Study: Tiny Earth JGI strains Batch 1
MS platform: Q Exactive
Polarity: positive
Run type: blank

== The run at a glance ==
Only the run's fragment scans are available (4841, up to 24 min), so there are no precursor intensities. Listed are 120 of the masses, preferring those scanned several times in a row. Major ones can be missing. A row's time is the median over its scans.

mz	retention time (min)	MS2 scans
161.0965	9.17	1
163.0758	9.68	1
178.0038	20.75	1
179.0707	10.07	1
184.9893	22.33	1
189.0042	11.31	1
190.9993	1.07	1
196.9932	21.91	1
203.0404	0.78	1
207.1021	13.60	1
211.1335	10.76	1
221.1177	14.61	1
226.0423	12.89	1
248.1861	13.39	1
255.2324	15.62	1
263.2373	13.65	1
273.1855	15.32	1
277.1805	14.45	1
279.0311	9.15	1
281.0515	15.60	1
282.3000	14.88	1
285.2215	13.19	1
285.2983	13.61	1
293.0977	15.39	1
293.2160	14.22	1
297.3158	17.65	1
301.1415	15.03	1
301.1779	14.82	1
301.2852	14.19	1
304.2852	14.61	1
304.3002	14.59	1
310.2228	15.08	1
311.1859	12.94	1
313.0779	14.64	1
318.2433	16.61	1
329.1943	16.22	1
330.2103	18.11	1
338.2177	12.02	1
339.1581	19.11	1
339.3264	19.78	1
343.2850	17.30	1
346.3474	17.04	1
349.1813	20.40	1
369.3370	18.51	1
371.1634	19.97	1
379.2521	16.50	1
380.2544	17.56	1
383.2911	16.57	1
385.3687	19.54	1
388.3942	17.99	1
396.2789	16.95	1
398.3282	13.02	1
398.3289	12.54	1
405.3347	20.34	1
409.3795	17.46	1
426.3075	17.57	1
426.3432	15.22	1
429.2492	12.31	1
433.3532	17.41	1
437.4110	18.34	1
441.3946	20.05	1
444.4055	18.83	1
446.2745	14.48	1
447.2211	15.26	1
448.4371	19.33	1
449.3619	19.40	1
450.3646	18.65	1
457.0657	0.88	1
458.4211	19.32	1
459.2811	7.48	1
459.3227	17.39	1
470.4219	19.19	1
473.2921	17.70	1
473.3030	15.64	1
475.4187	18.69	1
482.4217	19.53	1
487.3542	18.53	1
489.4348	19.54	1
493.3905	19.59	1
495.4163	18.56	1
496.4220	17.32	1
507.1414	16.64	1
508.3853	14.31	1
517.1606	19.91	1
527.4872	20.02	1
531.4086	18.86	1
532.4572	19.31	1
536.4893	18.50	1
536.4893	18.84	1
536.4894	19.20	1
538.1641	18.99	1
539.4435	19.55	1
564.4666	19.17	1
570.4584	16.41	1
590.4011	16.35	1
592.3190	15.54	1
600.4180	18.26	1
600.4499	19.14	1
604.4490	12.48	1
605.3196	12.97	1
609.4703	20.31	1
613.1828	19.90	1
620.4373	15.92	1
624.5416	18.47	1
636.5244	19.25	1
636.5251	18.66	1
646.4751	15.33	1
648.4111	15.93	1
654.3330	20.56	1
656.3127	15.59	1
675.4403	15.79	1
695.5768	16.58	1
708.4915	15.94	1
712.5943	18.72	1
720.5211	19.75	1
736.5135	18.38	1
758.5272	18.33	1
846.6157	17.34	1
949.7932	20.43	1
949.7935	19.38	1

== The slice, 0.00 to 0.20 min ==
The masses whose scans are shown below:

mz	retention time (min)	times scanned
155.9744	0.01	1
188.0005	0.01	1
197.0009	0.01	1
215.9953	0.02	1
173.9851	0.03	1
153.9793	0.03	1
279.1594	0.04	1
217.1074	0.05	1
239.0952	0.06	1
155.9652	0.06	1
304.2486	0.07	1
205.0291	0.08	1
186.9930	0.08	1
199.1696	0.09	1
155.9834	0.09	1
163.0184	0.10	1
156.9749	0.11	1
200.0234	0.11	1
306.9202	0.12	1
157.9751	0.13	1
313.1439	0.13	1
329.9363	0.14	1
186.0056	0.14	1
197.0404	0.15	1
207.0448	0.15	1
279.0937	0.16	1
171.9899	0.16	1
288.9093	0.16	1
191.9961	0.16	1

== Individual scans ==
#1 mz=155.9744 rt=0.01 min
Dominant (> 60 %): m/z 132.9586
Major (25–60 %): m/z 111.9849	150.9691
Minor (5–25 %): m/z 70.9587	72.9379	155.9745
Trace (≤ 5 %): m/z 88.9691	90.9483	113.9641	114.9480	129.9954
Reads as inorganic or metal-containing ion.

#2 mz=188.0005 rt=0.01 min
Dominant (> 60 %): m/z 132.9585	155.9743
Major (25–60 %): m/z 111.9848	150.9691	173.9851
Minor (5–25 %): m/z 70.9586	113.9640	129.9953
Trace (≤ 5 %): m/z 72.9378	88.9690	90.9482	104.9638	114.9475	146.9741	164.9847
Reads as inorganic or metal-containing ion.

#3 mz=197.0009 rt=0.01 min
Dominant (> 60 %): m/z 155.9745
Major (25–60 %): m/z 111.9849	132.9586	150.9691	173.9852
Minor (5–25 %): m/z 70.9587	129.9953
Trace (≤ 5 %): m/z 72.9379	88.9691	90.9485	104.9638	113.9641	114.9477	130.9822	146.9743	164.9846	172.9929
Reads as inorganic or metal-containing ion.

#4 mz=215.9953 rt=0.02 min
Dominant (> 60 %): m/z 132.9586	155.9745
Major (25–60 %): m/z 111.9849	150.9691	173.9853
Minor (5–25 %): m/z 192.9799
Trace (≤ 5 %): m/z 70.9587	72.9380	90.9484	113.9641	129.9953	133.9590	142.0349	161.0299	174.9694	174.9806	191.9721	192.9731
Reads as inorganic or metal-containing ion.

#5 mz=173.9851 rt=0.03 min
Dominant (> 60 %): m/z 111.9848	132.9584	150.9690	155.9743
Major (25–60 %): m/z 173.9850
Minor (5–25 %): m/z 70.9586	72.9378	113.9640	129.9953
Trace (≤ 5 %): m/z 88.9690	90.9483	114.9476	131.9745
Reads as inorganic or metal-containing ion.

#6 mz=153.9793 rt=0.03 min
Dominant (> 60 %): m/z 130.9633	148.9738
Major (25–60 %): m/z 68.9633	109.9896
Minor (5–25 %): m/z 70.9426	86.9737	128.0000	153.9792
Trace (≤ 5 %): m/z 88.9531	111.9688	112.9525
Reads as inorganic or metal-containing ion.

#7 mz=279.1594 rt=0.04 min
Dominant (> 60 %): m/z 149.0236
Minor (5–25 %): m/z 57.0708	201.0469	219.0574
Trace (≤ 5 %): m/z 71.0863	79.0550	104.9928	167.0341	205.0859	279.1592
Likely Dibutyl phthalate, CCCCOC(=O)c1ccccc1C(=O)OCCCC or a close isomer (C16H22O4, [M+H]+).
Annotated peaks: 279.1592 precursor; 167.0341 C8H7O4+; 149.0236 C8H5O3+; 57.0708 C4H9+

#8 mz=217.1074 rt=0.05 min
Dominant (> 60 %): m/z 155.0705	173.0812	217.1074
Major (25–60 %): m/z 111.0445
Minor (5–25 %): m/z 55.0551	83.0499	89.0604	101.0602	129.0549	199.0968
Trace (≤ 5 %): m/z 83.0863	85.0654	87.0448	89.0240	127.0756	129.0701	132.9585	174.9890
Tentatively Lactone G (AA-DEG), O=C1CCCCC(=O)OCCOCCO1 (C10H16O5, [M+H]+).
Ranked candidates for C10H16O5 [M+H]+: Lactone G (AA-DEG), O=C1CCCCC(=O)OCCOCCO1 (0.62); other (0.38)
Annotated peaks: 217.1074 precursor; 199.0968 C10H15O4+ loss of H2O; 173.0812 C8H13O4+ loss of C2H4O; 155.0705 C8H11O3+ loss of C2H6O2; 129.0549 C6H9O3+ loss of C4H8O2; 127.0756 C7H11O2+ loss of C3H6O3; 111.0445 C6H7O2+; 101.0602 C5H9O2+; 89.0604 C4H9O2+; 83.0499 C5H7O+; 55.0551 C4H7+

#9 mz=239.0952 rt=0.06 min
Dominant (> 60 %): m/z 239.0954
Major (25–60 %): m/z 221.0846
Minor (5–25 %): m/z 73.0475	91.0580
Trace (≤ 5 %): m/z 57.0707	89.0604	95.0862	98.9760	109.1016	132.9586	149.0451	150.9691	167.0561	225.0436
Reads as siloxane background ion.

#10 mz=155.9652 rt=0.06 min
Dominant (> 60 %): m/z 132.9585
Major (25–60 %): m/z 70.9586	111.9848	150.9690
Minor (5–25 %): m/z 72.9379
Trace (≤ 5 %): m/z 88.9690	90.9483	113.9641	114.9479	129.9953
Reads as inorganic or metal-containing ion.

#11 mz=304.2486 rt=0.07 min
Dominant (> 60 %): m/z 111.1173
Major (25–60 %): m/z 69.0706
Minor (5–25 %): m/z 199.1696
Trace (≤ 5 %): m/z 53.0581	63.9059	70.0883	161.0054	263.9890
[M+NH4]+ of C16H30O4, probably 2,2,4-Trimethyl-1,3-pentadienol diisobutyrate, CC(C)C(=O)OCC(C)(C)C(OC(=O)C(C)C)C(C)C.
Ranked candidates for C16H30O4 [M+NH4]+: 2,2,4-Trimethyl-1,3-pentadienol diisobutyrate, CC(C)C(=O)OCC(C)(C)C(OC(=O)C(C)C)C(C)C (0.89); other (0.11)
Annotated peaks: 199.1696 C12H23O2+; 111.1173 C8H15+; 69.0706 C5H9+

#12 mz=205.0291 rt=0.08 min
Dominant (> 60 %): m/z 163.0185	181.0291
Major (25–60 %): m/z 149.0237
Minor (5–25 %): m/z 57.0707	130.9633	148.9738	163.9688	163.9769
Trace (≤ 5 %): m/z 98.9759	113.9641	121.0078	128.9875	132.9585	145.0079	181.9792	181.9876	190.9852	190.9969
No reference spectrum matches. Formula: undetermined. Losses from the precursor: C2H2O to 163.0185. Low-mass fragments fit 57.0707 C4H9+.

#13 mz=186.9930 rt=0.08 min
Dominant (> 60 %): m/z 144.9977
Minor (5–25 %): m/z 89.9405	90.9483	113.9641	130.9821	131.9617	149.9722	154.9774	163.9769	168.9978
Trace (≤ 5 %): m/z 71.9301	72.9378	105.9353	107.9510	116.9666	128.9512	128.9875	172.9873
Reads as inorganic or metal-containing ion.

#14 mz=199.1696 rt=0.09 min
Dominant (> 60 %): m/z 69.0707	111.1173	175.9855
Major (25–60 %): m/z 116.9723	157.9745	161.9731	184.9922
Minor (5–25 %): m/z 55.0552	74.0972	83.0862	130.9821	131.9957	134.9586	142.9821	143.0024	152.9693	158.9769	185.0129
C12H23O2+; most likely C12H22O2 as [M+H]+. No structure assigned. Much of the strong signal is not assigned to this ion.

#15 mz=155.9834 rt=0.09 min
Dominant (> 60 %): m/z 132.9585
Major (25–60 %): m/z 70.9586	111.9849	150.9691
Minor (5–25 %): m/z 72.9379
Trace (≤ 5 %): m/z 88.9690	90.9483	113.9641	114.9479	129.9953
Reads as inorganic or metal-containing ion.

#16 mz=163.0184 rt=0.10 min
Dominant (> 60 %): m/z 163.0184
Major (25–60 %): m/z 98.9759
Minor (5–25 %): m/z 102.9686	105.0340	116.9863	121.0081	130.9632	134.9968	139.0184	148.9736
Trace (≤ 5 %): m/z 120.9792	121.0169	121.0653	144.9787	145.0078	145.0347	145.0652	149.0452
Likely calcium adduct ion: CaC6H7N2O+.

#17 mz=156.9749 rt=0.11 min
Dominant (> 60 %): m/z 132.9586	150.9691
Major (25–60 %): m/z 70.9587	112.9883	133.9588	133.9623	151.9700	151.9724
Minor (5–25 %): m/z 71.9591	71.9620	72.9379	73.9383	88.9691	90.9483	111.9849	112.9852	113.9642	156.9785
Reads as inorganic or metal-containing ion.

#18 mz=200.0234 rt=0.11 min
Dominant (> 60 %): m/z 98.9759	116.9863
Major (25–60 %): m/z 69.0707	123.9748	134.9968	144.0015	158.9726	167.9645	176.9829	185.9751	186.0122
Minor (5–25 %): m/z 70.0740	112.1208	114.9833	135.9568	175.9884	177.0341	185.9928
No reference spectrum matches. Formula: undetermined.

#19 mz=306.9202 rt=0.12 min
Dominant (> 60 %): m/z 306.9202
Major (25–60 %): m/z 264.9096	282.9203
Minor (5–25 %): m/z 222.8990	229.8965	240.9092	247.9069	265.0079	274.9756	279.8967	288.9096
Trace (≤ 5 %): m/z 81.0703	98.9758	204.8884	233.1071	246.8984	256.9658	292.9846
Reads as inorganic or metal-containing ion.

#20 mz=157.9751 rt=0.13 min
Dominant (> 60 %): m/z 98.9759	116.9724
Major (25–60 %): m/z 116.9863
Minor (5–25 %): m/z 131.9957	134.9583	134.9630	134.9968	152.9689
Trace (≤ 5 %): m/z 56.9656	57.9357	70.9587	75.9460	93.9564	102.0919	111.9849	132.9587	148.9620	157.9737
Reads as inorganic or metal-containing ion.

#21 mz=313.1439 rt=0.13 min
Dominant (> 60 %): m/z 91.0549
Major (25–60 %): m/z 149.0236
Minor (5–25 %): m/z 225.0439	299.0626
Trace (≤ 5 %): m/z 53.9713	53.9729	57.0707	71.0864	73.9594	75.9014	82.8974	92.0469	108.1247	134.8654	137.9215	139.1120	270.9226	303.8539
[M+H]+ of C19H20O4; a weak lead is Benzyl butyl phthalate, CCCCOC(=O)c1ccccc1C(=O)OCc1ccccc1 or something close to it.
Annotated peaks: 149.0236 C8H5O3+; 91.0549 C7H7+

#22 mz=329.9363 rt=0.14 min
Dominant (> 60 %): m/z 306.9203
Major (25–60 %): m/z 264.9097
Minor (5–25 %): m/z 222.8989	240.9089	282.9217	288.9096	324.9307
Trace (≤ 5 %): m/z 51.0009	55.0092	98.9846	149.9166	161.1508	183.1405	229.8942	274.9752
Reads as inorganic or metal-containing ion.

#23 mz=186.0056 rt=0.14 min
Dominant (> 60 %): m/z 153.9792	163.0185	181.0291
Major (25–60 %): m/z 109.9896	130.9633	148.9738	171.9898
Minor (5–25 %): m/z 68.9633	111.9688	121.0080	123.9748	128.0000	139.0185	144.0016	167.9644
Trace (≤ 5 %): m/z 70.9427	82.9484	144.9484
Reads as inorganic or metal-containing ion.

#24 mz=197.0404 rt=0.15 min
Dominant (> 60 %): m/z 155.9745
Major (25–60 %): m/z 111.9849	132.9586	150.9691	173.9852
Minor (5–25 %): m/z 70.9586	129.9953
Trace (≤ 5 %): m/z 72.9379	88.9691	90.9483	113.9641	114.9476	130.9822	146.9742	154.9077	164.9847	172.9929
Reads as inorganic or metal-containing ion.

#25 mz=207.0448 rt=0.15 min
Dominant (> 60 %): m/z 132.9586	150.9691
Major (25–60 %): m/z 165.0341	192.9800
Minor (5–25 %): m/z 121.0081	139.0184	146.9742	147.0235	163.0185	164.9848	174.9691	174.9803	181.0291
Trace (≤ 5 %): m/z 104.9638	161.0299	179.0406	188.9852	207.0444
Reads as inorganic or metal-containing ion.

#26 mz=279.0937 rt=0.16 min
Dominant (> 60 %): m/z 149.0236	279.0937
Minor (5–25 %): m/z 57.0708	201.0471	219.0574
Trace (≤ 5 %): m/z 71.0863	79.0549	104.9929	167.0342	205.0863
Best ion formula, uncertain: C18H16OP+. Much of the strong signal is not assigned to this ion.

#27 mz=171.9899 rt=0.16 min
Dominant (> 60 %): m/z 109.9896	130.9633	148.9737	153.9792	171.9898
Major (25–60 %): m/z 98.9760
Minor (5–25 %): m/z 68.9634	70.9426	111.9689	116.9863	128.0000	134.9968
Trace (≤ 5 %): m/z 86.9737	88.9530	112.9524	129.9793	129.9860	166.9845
Reads as inorganic or metal-containing ion.

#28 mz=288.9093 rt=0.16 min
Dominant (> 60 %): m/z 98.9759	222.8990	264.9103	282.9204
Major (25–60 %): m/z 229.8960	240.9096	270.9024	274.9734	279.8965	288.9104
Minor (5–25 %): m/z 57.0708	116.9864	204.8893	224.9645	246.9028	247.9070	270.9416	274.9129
Reads as inorganic or metal-containing ion.

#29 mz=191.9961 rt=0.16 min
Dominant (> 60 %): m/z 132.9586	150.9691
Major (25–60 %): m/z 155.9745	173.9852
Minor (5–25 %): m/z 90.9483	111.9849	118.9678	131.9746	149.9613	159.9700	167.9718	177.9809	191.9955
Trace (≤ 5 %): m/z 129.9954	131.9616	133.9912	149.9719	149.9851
Reads as inorganic or metal-containing ion.

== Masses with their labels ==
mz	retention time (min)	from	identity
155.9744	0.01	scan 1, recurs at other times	probably an inorganic or metal-containing ion (perhaps background, or a peak's tail)
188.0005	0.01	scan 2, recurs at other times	probably an inorganic or metal-containing ion (perhaps background, or a peak's tail)
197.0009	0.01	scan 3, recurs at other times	probably an inorganic or metal-containing ion (perhaps background, or a peak's tail)
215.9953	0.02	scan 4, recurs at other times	probably an inorganic or metal-containing ion (perhaps background, or a peak's tail)
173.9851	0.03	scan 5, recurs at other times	probably an inorganic or metal-containing ion (perhaps background, or a peak's tail)
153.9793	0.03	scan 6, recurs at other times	probably an inorganic or metal-containing ion (perhaps background, or a peak's tail)
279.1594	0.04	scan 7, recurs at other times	likely Dibutyl phthalate or an isomer, C16H22O4 [M+H]+, usually a lab contaminant (perhaps background, or a peak's tail)
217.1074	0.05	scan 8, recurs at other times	tentatively Lactone G (AA-DEG), C10H16O5 [M+H]+, usually a lab contaminant (perhaps background, or a peak's tail)
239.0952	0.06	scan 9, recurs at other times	probably a siloxane background ion (perhaps background, or a peak's tail)
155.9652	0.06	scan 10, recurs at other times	probably an inorganic or metal-containing ion (perhaps background, or a peak's tail)
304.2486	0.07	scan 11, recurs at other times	likely 2,2,4-Trimethyl-1,3-pentadienol diisobutyrate, C16H30O4 [M+NH4]+, usually a lab contaminant (perhaps background, or a peak's tail)
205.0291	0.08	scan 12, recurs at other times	no label (perhaps background, or a peak's tail)
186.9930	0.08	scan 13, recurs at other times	probably an inorganic or metal-containing ion (perhaps background, or a peak's tail)
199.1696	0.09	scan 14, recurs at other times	probably C12H22O2 [M+H]+ (the spectrum may be mixed) (perhaps background, or a peak's tail)
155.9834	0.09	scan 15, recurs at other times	probably an inorganic or metal-containing ion (perhaps background, or a peak's tail)
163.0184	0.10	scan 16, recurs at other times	probably a calcium adduct ion (perhaps background, or a peak's tail)
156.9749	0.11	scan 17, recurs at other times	probably an inorganic or metal-containing ion (perhaps background, or a peak's tail)
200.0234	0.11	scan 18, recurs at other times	no label (perhaps background, or a peak's tail)
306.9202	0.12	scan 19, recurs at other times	probably an inorganic or metal-containing ion (perhaps background, or a peak's tail)
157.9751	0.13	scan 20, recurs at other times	probably an inorganic or metal-containing ion (perhaps background, or a peak's tail)
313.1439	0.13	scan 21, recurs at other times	tentatively Benzyl butyl phthalate or an isomer, C19H20O4 [M+H]+, usually a lab contaminant (perhaps background, or a peak's tail)
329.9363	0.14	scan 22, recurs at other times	probably an inorganic or metal-containing ion (perhaps background, or a peak's tail)
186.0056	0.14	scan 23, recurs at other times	probably an inorganic or metal-containing ion (perhaps background, or a peak's tail)
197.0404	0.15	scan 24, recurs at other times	probably an inorganic or metal-containing ion (perhaps background, or a peak's tail)
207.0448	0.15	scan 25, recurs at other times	probably an inorganic or metal-containing ion (perhaps background, or a peak's tail)
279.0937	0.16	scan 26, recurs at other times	tentatively C18H16OP+ (the spectrum may be mixed) (perhaps background, or a peak's tail)
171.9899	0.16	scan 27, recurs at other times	probably an inorganic or metal-containing ion (perhaps background, or a peak's tail)
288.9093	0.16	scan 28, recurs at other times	probably an inorganic or metal-containing ion (perhaps background, or a peak's tail)
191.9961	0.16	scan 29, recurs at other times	probably an inorganic or metal-containing ion (perhaps background, or a peak's tail)